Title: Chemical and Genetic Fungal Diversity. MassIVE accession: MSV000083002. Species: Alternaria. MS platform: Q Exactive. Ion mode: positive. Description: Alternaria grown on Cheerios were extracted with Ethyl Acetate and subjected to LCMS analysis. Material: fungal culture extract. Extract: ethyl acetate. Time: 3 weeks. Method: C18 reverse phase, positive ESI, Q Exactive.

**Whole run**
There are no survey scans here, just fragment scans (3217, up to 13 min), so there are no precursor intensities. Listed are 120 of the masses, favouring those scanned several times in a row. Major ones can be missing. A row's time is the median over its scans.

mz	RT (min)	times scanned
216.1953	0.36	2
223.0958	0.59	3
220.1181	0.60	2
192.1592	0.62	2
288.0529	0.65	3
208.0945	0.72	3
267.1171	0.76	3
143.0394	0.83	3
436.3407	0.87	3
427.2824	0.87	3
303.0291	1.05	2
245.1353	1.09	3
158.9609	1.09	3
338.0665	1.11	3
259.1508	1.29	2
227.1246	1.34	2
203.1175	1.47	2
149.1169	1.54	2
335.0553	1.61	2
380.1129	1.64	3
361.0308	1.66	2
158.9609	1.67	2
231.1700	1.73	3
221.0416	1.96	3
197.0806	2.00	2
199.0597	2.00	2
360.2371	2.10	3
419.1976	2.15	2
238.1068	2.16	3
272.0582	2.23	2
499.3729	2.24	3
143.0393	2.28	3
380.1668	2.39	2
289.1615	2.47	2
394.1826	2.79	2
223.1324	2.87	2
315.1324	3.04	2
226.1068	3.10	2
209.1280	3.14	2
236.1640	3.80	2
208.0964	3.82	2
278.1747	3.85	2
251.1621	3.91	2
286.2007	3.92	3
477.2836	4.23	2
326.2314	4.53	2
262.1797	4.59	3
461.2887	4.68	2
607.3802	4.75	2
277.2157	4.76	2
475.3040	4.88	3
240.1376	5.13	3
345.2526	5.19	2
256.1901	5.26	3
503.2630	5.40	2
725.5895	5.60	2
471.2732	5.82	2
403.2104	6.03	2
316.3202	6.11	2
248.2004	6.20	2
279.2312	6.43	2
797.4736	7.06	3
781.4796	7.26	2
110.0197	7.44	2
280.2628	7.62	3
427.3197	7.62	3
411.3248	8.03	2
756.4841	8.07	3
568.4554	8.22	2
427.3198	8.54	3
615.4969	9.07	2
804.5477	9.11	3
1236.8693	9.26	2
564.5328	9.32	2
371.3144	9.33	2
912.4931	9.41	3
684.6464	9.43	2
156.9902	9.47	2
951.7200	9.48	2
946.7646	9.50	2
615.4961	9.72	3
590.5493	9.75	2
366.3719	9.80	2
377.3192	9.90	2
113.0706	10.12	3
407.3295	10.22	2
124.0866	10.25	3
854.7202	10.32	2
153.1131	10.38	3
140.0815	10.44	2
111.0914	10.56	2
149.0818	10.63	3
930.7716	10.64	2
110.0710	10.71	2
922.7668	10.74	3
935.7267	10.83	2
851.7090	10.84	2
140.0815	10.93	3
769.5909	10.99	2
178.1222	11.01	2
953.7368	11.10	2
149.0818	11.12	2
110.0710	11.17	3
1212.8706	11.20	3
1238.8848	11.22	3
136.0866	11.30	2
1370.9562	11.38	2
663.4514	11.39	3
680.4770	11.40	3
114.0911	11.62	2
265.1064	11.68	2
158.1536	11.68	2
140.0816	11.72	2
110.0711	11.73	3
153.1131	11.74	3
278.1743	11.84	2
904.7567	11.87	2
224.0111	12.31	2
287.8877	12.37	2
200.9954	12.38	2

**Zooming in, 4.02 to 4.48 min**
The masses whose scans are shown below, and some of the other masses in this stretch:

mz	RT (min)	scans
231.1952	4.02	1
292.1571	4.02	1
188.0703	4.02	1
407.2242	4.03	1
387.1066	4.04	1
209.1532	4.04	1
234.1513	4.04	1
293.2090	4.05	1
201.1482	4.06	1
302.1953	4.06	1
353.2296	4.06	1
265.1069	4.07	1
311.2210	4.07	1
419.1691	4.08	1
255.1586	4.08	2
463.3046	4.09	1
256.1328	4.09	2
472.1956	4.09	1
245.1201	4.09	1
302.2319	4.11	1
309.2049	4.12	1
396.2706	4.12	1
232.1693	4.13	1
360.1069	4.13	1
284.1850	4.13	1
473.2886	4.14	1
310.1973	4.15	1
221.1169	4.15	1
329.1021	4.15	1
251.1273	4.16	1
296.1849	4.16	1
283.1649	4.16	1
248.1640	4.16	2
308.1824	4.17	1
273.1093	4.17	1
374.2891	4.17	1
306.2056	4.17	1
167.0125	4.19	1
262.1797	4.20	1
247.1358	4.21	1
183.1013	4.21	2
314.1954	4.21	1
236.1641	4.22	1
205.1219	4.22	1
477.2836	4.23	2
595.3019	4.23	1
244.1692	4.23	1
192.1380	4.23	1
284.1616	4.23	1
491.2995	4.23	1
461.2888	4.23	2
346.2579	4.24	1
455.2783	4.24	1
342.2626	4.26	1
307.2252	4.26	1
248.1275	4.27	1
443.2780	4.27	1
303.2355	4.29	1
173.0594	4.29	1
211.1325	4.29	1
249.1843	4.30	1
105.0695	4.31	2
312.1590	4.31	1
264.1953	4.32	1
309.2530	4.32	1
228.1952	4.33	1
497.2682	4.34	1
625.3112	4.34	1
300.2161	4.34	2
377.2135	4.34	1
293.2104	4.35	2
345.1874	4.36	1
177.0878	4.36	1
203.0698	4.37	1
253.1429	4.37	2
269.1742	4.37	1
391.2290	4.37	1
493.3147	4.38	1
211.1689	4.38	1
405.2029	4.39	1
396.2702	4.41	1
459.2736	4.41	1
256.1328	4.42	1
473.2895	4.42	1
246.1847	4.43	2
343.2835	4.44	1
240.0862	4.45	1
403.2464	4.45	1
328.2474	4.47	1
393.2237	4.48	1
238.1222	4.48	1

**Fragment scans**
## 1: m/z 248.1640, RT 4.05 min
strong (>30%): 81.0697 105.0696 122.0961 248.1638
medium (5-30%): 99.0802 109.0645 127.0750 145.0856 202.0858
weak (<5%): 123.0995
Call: Ion formula C15H22NO2+; adduct and structure open. Estimated probability 1.00.
Peak assignments: 81.0697 C6H9+; 99.0802 C6H11O+; 105.0696 C8H9+; 109.0645 C7H9O+; 122.0961 C8H12N+; 127.0750 C7H11O2+; 248.1638 C15H22NO2+ precursor

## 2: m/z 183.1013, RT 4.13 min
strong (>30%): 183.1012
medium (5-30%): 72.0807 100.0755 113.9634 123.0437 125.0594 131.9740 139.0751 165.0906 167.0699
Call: Ion formula C10H15O3+; adduct and structure open. Estimated probability 0.98.
Peak assignments: 123.0437 C7H7O2+ (loss of C3H8O); 125.0594 C7H9O2+ (loss of C3H6O); 139.0751 C8H11O2+ (loss of C2H4O); 165.0906 C10H13O2+ (loss of H2O); 167.0699 C9H11O3+ (loss of CH4); 183.1012 C10H15O3+ precursor

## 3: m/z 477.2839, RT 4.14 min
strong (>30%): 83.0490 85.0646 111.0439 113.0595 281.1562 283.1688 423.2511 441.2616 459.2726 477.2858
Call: Ion formula C27H41O7+; adduct and structure open. Estimated probability 1.00.
Peak assignments: 83.0490 C5H7O+; 85.0646 C5H9O+; 111.0439 C6H7O2+; 113.0595 C6H9O2+; 283.1688 C19H23O2+; 423.2511 C27H35O4+ (loss of 3 H2O); 441.2616 C27H37O5+ (loss of 2 H2O); 459.2726 C27H39O6+ (loss of H2O); 477.2858 C27H41O7+ precursor

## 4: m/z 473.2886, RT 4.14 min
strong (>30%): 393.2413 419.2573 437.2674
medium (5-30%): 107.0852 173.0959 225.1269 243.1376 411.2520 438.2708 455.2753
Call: Ion formula C28H41O6+; adduct and structure open. Estimated probability 1.00.
Peak assignments: 107.0852 C8H11+; 173.0959 C12H13O+; 225.1269 C16H17O+; 243.1376 C16H19O2+; 393.2413 C26H33O3+; 411.2520 C26H35O4+ (loss of C2H6O2); 419.2573 C28H35O3+ (loss of 3 H2O); 437.2674 C28H37O4+ (loss of 2 H2O)

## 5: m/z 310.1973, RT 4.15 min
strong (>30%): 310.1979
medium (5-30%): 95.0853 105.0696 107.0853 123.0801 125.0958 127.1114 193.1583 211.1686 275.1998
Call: By mass alone: 127.1114 C8H15O+, 125.0958 C8H13O+, 107.0853 C8H11+, 105.0696 C8H9+, 95.0853 C7H11+.

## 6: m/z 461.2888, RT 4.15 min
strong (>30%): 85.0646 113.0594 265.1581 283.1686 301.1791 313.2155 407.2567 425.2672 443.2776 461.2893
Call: Ion formula C27H41O6+; adduct and structure open. Estimated probability 1.00.
Peak assignments: 85.0646 C5H9O+; 113.0594 C6H9O2+; 283.1686 C19H23O2+; 301.1791 C19H25O3+; 313.2155 C21H29O2+; 407.2567 C27H35O3+ (loss of 3 H2O); 425.2672 C27H37O4+ (loss of 2 H2O); 443.2776 C27H39O5+ (loss of H2O); 461.2893 C27H41O6+ precursor

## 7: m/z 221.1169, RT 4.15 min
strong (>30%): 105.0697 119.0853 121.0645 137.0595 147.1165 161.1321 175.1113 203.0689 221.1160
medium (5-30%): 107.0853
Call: Ion formula C13H17O3+; adduct and structure open. Estimated probability 1.00.
Peak assignments: 105.0697 C8H9+; 107.0853 C8H11+; 119.0853 C9H11+; 121.0645 C8H9O+; 137.0595 C8H9O2+ (loss of C5H8O); 147.1165 C11H15+ (loss of C2H2O3); 175.1113 C12H15O+ (loss of CH2O2); 221.1160 C13H17O3+ precursor

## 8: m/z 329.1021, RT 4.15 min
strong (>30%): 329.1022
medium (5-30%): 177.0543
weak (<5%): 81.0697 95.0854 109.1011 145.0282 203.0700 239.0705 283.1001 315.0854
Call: Candidate ion formulas, none certain: C18H17O6+ 0.56. If C18H17O6+: assigned product ions: 315.0854 C17H15O6+, 239.0705 C15H11O3+, 203.0700 C12H11O3+, 177.0543 C10H9O3+, 145.0282 C9H5O2+, 95.0854 C7H11+, 81.0697 C6H9+.

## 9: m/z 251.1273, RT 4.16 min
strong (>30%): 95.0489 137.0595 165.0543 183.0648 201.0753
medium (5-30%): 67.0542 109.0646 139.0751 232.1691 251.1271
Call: Likely formula C14H18O4 ([M+H]+, ion C14H19O4+). Estimated probability 0.96.
Peak assignments: 67.0542 C5H7+; 95.0489 C6H7O+; 109.0646 C7H9O+; 137.0595 C8H9O2+; 139.0751 C8H11O2+; 165.0543 C9H9O3+ (loss of C5H10O); 183.0648 C9H11O4+ (loss of C5H8); 251.1271 C14H19O4+ precursor

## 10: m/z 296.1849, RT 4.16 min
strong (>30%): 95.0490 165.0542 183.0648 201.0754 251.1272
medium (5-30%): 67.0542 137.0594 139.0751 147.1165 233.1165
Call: Likely formula C16H22O4 ([M+NH4]+, ion C16H26NO4+). Estimated probability 0.83.
Peak assignments: 67.0542 C5H7+; 95.0490 C6H7O+; 137.0594 C8H9O2+; 139.0751 C8H11O2+; 147.1165 C11H15+; 165.0542 C9H9O3+; 183.0648 C9H11O4+; 233.1165 C14H17O3+; 251.1272 C14H19O4+ (loss of C2H7N)

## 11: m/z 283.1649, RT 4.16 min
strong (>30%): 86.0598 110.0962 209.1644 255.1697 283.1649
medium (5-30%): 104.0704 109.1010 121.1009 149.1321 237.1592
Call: Tentative composition C14H23N2O4+. Estimated probability 0.63.
Peak assignments: 86.0598 C4H8NO+; 104.0704 C4H10NO2+; 109.1010 C8H13+; 110.0962 C7H12N+; 149.1321 C11H17+; 209.1644 C12H21N2O+ (loss of C2H2O3); 237.1592 C13H21N2O2+ (loss of CH2O2); 255.1697 C13H23N2O3+ (loss of CO); 283.1649 C14H23N2O4+ precursor

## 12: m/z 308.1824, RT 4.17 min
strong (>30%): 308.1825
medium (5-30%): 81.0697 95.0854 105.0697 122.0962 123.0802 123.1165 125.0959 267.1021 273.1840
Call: Tentative composition C15H27NNaO4+. Another ion of the same compound would help confirm this. Estimated probability 0.51.
Peak assignments: 81.0697 C6H9+; 95.0854 C7H11+; 105.0697 C8H9+; 122.0962 C8H12N+; 123.0802 C8H11O+; 123.1165 C9H15+; 125.0959 C8H13O+; 308.1825 C15H27NNaO4+ precursor

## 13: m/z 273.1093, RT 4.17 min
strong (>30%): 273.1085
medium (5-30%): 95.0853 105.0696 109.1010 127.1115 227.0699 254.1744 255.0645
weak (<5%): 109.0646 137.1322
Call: Comes out with scan 9, and together they fit one molecule, C14H18O4, as [M+H]+ there and [M+Na]+ here. So this ion is probably C14H18NaO4+.
Peak assignments: 95.0853 C7H11+; 105.0696 C8H9+; 109.0646 C7H9O+; 109.1010 C8H13+; 127.1115 C8H15O+; 137.1322 C10H17+; 273.1085 C14H18NaO4+ precursor
Possible structures for C14H18O4 [M+Na]+ (probability): Cinoxate, CCOCCOC(=O)C=Cc1ccc(OC)cc1 (31%); Diethyl benzylmalonate, CCOC(=O)C(Cc1ccccc1)C(=O)OCC (5%); other (64%)

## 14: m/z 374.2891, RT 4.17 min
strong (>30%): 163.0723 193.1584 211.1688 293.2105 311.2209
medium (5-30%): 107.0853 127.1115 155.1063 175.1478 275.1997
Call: Likely formula C20H39NO5 ([M+H]+, ion C20H40NO5+). This scan alone may not settle the call. Estimated probability 0.89.
Peak assignments: 107.0853 C8H11+; 127.1115 C8H15O+; 155.1063 C9H15O2+; 175.1478 C13H19+; 193.1584 C13H21O+; 211.1688 C13H23O2+; 275.1997 C18H27O2+; 293.2105 C18H29O3+; 311.2209 C18H31O4+

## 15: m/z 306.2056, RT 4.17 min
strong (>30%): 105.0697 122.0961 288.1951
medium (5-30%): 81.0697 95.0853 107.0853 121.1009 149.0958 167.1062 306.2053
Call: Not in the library, but it fragments like FA 11:1;O amide of phenethylamine offset by +1.9793 = +O -CH2. (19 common, 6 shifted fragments) Formula C18H27NO3, [M+H]+. Treat the relationship as a lead only.
Peak assignments: 81.0697 C6H9+; 95.0853 C7H11+; 105.0697 C8H9+; 107.0853 C8H11+; 122.0961 C8H12N+; 149.0958 C10H13O+; 167.1062 C10H15O2+; 288.1951 C18H26NO2+ (loss of H2O); 306.2053 C18H28NO3+ precursor

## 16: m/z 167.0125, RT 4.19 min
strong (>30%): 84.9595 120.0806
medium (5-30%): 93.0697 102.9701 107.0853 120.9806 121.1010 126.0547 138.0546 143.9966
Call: Likely calcium adduct ion: CaC5H7N2O2+. Estimated probability 0.54.

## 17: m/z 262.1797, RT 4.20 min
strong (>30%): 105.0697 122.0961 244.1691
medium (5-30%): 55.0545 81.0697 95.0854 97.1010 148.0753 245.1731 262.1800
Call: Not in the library, but it fragments like 3-hydroxynonanoyl phenethylamine (CCCCCCC(O)CC(=O)NCCc1ccccc1) offset by -16.0313 = -CH4. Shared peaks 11, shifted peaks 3. Formula C16H23NO2, [M+H]+. The link is tentative.
Peak assignments: 55.0545 C4H7+; 81.0697 C6H9+; 95.0854 C7H11+; 97.1010 C7H13+; 105.0697 C8H9+; 122.0961 C8H12N+; 148.0753 C9H10NO+; 244.1691 C16H22NO+ (loss of H2O); 262.1800 C16H24NO2+ precursor

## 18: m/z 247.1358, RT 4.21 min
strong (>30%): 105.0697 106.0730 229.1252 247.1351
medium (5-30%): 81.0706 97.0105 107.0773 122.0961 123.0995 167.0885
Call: Tentative composition C12H23O3S+. Estimated probability 0.76.
Peak assignments: 81.0706 C6H9+; 97.0105 C5H5S+; 105.0697 C8H9+; 167.0885 C10H15S+; 229.1252 C12H21O2S+ (loss of H2O); 247.1351 C12H23O3S+ precursor

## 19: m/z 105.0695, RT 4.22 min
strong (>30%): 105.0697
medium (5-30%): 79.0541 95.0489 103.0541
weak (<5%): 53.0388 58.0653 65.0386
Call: Ion formula C8H9+; adduct and structure open. May be an in-source fragment.

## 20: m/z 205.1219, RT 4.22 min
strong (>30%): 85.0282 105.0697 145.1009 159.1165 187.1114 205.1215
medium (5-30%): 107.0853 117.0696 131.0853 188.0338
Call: Ion formula C13H17O2+; adduct and structure open. Estimated probability 1.00.
Peak assignments: 85.0282 C4H5O2+; 105.0697 C8H9+; 107.0853 C8H11+ (loss of C5H6O2); 117.0696 C9H9+ (loss of C4H8O2); 131.0853 C10H11+ (loss of C3H6O2); 145.1009 C11H13+ (loss of C2H4O2); 159.1165 C12H15+ (loss of CH2O2); 187.1114 C13H15O+ (loss of H2O); 205.1215 C13H17O2+ precursor

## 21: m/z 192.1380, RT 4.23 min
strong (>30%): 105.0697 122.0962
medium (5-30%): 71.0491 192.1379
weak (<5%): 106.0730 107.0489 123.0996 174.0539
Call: Likely formula C12H17NO ([M+H]+, ion C12H18NO+). Estimated probability 0.95.
Peak assignments: 71.0491 C4H7O+; 105.0697 C8H9+ (loss of C4H9NO); 122.0962 C8H12N+ (loss of C4H6O); 192.1379 C12H18NO+ precursor

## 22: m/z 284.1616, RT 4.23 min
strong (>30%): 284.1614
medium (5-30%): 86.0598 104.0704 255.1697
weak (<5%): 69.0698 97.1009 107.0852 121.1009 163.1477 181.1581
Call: Appears at about the same time as scan 17, and the two masses fit one molecule, C16H23NO2, as [M+H]+ there and [M+Na]+ here. From this scan alone: By mass alone: 163.1477 C12H19+, 107.0852 C8H11+, 104.0704 C4H10NO2+, 97.1009 C7H13+, 86.0598 C4H8NO+, 69.0698 C5H9+. Candidate ion formulas, none certain: C11H27NO5P+ 0.17.

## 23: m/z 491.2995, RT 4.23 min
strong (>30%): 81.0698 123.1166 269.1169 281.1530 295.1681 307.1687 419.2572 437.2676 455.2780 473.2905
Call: Tentative composition C28H43O7+. Estimated probability 0.81.
Peak assignments: 81.0698 C6H9+; 123.1166 C9H15+; 269.1169 C17H17O3+; 419.2572 C28H35O3+; 437.2676 C28H37O4+ (loss of 3 H2O); 455.2780 C28H39O5+ (loss of 2 H2O)

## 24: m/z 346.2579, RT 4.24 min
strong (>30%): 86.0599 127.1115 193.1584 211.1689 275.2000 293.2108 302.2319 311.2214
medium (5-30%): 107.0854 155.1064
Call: Ion formula C18H36NO5+; adduct and structure open. Estimated probability 0.96.
Peak assignments: 107.0854 C8H11+; 127.1115 C8H15O+; 155.1064 C9H15O2+; 211.1689 C13H23O2+; 275.2000 C18H27O2+; 293.2108 C18H29O3+ (loss of 2 H2O + NH3); 302.2319 C16H32NO4+ (loss of C2H4O); 311.2214 C18H31O4+ (loss of H2O + NH3)

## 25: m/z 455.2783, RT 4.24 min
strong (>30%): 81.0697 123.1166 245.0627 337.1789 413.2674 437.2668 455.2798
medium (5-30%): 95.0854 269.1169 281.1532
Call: Ion formula C28H39O5+; adduct and structure open. Estimated probability 1.00.
Peak assignments: 81.0697 C6H9+; 95.0854 C7H11+; 123.1166 C9H15+; 269.1169 C17H17O3+; 281.1532 C19H21O2+; 337.1789 C22H25O3+; 413.2674 C26H37O4+ (loss of C2H2O); 437.2668 C28H37O4+ (loss of H2O); 455.2798 C28H39O5+ precursor

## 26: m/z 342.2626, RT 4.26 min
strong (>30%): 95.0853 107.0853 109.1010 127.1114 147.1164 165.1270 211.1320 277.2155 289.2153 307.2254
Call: Ion formula C19H36NO4+; adduct and structure open. Estimated probability 1.00.
Peak assignments: 95.0853 C7H11+; 107.0853 C8H11+; 109.1010 C8H13+; 127.1114 C8H15O+; 147.1164 C11H15+; 165.1270 C11H17O+; 211.1320 C12H19O3+; 277.2155 C18H29O2+; 289.2153 C19H29O2+ (loss of 2 H2O + NH3); 307.2254 C19H31O3+ (loss of H2O + NH3)

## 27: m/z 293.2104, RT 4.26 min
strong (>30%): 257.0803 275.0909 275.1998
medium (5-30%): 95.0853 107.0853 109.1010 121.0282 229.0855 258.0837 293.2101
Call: Ion formula C18H29O3+; adduct and structure open.

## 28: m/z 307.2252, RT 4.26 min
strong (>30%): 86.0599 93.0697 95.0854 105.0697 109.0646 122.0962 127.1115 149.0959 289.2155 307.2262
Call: Likely formula C19H30O3 ([M+H]+, ion C19H31O3+). Estimated probability 0.85.
Peak assignments: 93.0697 C7H9+; 95.0854 C7H11+; 105.0697 C8H9+; 109.0646 C7H9O+; 127.1115 C8H15O+; 149.0959 C10H13O+; 289.2155 C19H29O2+ (loss of H2O); 307.2262 C19H31O3+ precursor
Possible structures for C19H30O3 [M+H]+ (probability): Oxandrolone, CC12COC(=O)CC1CCC1C2CCC2(C)C1CCC2(C)O (14%); CC1(O)CCCC2(C)C1CCC13CC(CCC12)C(C(=O)O)C3 (3%); other (83%)

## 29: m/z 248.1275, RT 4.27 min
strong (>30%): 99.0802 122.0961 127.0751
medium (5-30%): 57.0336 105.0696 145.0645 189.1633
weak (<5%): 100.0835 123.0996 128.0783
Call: Ion formula C14H18NO3+; adduct and structure open. Estimated probability 0.96.
Peak assignments: 57.0336 C3H5O+; 99.0802 C6H11O+; 105.0696 C8H9+; 122.0961 C8H12N+; 127.0751 C7H11O2+; 145.0645 C10H9O+

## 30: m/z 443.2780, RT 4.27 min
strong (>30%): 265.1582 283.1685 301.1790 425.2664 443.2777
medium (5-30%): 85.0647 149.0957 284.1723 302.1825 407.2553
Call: Ion formula C27H39O5+; adduct and structure open. Estimated probability 1.00.
Peak assignments: 85.0647 C5H9O+; 149.0957 C10H13O+; 265.1582 C19H21O+; 283.1685 C19H23O2+; 301.1790 C19H25O3+; 425.2664 C27H37O4+ (loss of H2O); 443.2777 C27H39O5+ precursor

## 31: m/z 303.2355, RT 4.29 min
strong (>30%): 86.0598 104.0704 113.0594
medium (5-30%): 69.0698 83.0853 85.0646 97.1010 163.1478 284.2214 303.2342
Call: By mass alone: 97.1010 C7H13+, 86.0598 C4H8NO+, 85.0646 C5H9O+, 83.0853 C6H11+, 69.0698 C5H9+.

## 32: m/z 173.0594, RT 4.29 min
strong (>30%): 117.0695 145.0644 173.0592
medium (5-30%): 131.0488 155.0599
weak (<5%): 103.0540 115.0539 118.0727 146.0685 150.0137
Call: Ion formula C11H9O2+; adduct and structure open. Estimated probability 1.00.
Peak assignments: 103.0540 C8H7+ (loss of C3H2O2); 115.0539 C9H7+ (loss of C2H2O2); 117.0695 C9H9+ (loss of C2O2); 131.0488 C9H7O+ (loss of C2H2O); 145.0644 C10H9O+ (loss of CO); 173.0592 C11H9O2+ precursor

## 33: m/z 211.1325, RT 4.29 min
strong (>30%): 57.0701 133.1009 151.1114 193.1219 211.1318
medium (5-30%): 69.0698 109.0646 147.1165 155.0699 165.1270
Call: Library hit: Jasmonic acid; C12H18O3; [M+H]+; CCC=CCC1C(=O)CCC1CC(=O)O. Compound class: Fatty Acyls.
Peak assignments: 57.0701 C4H9+ from *C=CCC; 69.0698 C5H9+ from *CC=CCC; 109.0646 C7H9O+; 133.1009 C10H13+ (loss of C2H6O3); 147.1165 C11H15+ (loss of CH2O2 + H2O); 151.1114 C10H15O+ from *C1CCC(=O)C1CC=CCC; 155.0699 C8H11O3+ from *CC1C(=O)CCC1CC(=O)O; 165.1270 C11H17O+ (loss of CH2O2); 193.1219 C12H17O2+ (loss of H2O); 211.1318 C12H19O3+ precursor

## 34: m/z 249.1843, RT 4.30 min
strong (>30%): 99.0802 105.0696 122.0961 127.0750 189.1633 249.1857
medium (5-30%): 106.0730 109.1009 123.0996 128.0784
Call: Likely formula C16H24O2 ([M+H]+, ion C16H25O2+). Estimated probability 0.90.
Peak assignments: 99.0802 C6H11O+; 105.0696 C8H9+; 109.1009 C8H13+; 127.0750 C7H11O2+; 189.1633 C14H21+ (loss of C2H4O2); 249.1857 C16H25O2+ precursor

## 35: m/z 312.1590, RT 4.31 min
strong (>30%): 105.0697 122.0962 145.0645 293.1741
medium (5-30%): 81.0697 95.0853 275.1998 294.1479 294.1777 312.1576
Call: Tentative composition C19H22NO3+. Estimated probability 0.63.
Peak assignments: 81.0697 C6H9+; 95.0853 C7H11+; 105.0697 C8H9+; 122.0962 C8H12N+; 145.0645 C10H9O+; 294.1479 C19H20NO2+ (loss of H2O); 312.1576 C19H22NO3+ precursor

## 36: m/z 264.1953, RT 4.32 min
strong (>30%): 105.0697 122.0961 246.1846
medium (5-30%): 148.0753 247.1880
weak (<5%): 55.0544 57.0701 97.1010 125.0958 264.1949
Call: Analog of 3-hydroxynonanoyl phenethylamine (CCCCCCC(O)CC(=O)NCCc1ccccc1); mass difference -14.0157, -CH2. (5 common, 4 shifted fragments) That gives C16H25NO2 ([M+H]+). Reads as one CH2 fewer (demethylated form or lower homolog).
Peak assignments: 55.0544 C4H7+; 57.0701 C4H9+; 97.1010 C7H13+; 105.0697 C8H9+; 122.0961 C8H12N+; 125.0958 C8H13O+; 148.0753 C9H10NO+; 246.1846 C16H24NO+ (loss of H2O); 264.1949 C16H26NO2+ precursor

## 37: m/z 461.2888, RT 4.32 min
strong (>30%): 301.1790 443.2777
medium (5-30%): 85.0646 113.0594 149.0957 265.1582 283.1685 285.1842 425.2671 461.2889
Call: Ion formula C27H41O6+; adduct and structure open. Estimated probability 1.00. Class: Steroids and steroid derivatives.
Peak assignments: 85.0646 C5H9O+; 113.0594 C6H9O2+; 149.0957 C10H13O+; 283.1685 C19H23O2+; 285.1842 C19H25O2+; 301.1790 C19H25O3+; 425.2671 C27H37O4+ (loss of 2 H2O); 443.2777 C27H39O5+ (loss of H2O); 461.2889 C27H41O6+ precursor

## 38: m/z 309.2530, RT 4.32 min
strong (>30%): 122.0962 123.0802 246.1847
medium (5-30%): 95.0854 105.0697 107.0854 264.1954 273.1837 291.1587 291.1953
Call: Tentative composition C18H33N2O2+. Estimated probability 0.57.
Peak assignments: 95.0854 C7H11+; 105.0697 C8H9+; 107.0854 C8H11+; 122.0962 C8H12N+; 123.0802 C8H11O+; 246.1847 C16H24NO+; 264.1954 C16H26NO2+ (loss of C2H7N)

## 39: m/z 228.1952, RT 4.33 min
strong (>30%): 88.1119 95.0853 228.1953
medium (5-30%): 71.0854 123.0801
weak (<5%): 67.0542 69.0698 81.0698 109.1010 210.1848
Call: Likely formula C13H25NO2 ([M+H]+, ion C13H26NO2+). Estimated probability 0.93.
Peak assignments: 71.0854 C5H11+; 88.1119 C5H14N+; 95.0853 C7H11+; 109.1010 C8H13+; 123.0801 C8H11O+; 210.1848 C13H24NO+ (loss of H2O); 228.1953 C13H26NO2+ precursor

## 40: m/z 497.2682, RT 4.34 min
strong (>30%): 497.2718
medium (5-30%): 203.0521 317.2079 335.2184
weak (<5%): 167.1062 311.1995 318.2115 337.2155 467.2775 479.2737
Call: No confident match or formula.

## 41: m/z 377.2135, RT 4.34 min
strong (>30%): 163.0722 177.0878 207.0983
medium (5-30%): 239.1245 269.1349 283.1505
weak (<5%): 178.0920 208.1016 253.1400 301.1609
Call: C14H28N6O6, [M+H]+, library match (level 2). SMILES COCN(CO)c1nc(N(COC)COC)nc(N(COC)COC)n1.
Peak assignments: 163.0722 C6H7N6+; 177.0878 C7H9N6+; 207.0983 C8H11N6O+; 283.1505 C11H19N6O3+; 301.1609 C11H21N6O4+ (loss of C3H8O2)

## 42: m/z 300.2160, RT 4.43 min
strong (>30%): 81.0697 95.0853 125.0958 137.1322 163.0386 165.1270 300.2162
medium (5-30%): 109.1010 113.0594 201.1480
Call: Ion formula C16H30NO4+; adduct and structure open. Estimated probability 0.99.
Peak assignments: 81.0697 C6H9+; 95.0853 C7H11+; 109.1010 C8H13+; 113.0594 C6H9O2+; 125.0958 C8H13O+; 137.1322 C10H17+; 165.1270 C11H17O+; 201.1480 C11H21O3+ (loss of C5H9NO); 300.2162 C16H30NO4+ precursor

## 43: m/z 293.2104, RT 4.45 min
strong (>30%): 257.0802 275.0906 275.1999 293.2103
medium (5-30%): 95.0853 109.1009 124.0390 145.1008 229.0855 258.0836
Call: Ion formula C18H29O3+; adduct and structure open. Some main peaks are unassigned, so the spectrum may be mixed.

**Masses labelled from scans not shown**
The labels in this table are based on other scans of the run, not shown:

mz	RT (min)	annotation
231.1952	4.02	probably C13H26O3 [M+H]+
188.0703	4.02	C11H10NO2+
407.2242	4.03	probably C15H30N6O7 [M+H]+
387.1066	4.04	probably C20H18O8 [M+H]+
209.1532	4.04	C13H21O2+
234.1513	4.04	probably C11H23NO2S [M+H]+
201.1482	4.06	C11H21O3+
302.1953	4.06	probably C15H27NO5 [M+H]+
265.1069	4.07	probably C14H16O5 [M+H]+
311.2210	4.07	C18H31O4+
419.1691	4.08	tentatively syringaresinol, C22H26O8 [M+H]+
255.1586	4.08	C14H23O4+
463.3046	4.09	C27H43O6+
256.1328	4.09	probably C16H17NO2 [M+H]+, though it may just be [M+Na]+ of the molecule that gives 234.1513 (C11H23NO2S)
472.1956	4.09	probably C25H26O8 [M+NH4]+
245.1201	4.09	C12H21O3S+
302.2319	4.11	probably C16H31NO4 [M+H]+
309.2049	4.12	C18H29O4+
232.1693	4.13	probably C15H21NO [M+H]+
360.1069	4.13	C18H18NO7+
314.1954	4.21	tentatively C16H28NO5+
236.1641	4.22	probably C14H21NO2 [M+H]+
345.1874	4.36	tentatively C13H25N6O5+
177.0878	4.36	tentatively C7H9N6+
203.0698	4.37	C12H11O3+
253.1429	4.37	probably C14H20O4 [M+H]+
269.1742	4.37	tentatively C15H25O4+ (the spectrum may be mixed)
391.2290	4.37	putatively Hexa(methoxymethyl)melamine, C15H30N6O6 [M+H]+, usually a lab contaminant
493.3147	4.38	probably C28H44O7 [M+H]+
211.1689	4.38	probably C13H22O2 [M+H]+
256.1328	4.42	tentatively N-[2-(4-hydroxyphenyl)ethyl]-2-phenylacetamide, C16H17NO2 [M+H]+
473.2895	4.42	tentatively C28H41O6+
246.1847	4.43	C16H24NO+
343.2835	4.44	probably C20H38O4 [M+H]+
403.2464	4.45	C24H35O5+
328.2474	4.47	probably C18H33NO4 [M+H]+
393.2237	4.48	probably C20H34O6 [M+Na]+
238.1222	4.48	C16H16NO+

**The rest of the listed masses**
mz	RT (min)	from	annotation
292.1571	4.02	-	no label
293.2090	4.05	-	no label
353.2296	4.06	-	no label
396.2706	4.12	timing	probably [M+Na]+ of the molecule that gives 374.2891 (C20H39NO5)
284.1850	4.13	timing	probably [M+H-H2O]+ of the molecule that gives 302.1953 (C15H27NO5)
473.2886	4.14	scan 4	C28H41O6+
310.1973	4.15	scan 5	no label
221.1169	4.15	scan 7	C13H17O3+
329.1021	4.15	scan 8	no label
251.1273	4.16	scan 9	probably C14H18O4 [M+H]+
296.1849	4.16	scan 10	probably C16H22O4 [M+NH4]+
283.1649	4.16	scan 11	tentatively C14H23N2O4+
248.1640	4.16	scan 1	C15H22NO2+
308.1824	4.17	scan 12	tentatively C15H27NNaO4+
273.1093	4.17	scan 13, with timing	probably [M+Na]+ of the molecule that gives 251.1273 (C14H18O4)
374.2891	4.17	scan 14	probably C20H39NO5 [M+H]+
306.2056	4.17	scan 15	probably C18H27NO3 [M+H]+
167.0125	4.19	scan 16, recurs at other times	probably a calcium adduct ion (perhaps background, or a peak's tail)
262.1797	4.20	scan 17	probably C16H23NO2 [M+H]+
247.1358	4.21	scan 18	tentatively C12H23O3S+
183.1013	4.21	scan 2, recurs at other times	C10H15O3+ (perhaps background, or a peak's tail)
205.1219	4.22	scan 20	C13H17O2+
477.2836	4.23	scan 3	C27H41O7+
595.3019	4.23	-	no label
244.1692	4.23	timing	probably [M+H-H2O]+ of the molecule that gives 262.1797 (C16H23NO2)
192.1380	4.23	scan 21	probably C12H17NO [M+H]+
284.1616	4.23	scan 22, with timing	probably [M+Na]+ of the molecule that gives 262.1797 (C16H23NO2)
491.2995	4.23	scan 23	tentatively C28H43O7+
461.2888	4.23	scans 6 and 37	C27H41O6+
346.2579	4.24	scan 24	C18H36NO5+
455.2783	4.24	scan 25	C28H39O5+
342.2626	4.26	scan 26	C19H36NO4+
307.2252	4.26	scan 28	probably C19H30O3 [M+H]+
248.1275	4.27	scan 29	C14H18NO3+
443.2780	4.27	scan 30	C27H39O5+
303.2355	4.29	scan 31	no label
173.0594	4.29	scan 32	C11H9O2+
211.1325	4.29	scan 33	putatively Jasmonic acid, C12H18O3 [M+H]+
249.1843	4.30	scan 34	probably C16H24O2 [M+H]+
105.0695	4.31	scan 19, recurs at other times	probably C8H9+ (perhaps background, or a peak's tail)
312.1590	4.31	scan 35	tentatively C19H22NO3+
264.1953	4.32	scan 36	probably C16H25NO2 [M+H]+
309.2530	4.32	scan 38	tentatively C18H33N2O2+
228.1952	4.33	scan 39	probably C13H25NO2 [M+H]+
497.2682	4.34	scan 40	no label
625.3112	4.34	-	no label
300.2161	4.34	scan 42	C16H30NO4+
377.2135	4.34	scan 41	putatively COCN(CO)c1nc(N(COC)COC)nc(N(COC)COC)n1, C14H28N6O6 [M+H]+, usually a lab contaminant
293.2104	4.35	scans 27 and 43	probably C18H29O3+
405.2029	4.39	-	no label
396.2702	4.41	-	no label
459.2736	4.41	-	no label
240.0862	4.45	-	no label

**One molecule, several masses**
- At 4.06 min, 2 masses probably come from one molecule, C15H27NO5: 302.1953 [M+H]+ and 284.1850 [M+H-H2O]+.
- At 4.16 min, 2 masses probably come from one molecule, C14H18O4: 251.1273 [M+H]+ and 273.1093 [M+Na]+.
- At 4.17 min, 2 masses probably come from one molecule, C20H39NO5: 374.2891 [M+H]+ and 396.2706 [M+Na]+.
- At 4.20 min, 3 masses probably come from one molecule, C16H23NO2: 262.1797 [M+H]+, 284.1616 [M+Na]+ and 244.1692 [M+H-H2O]+.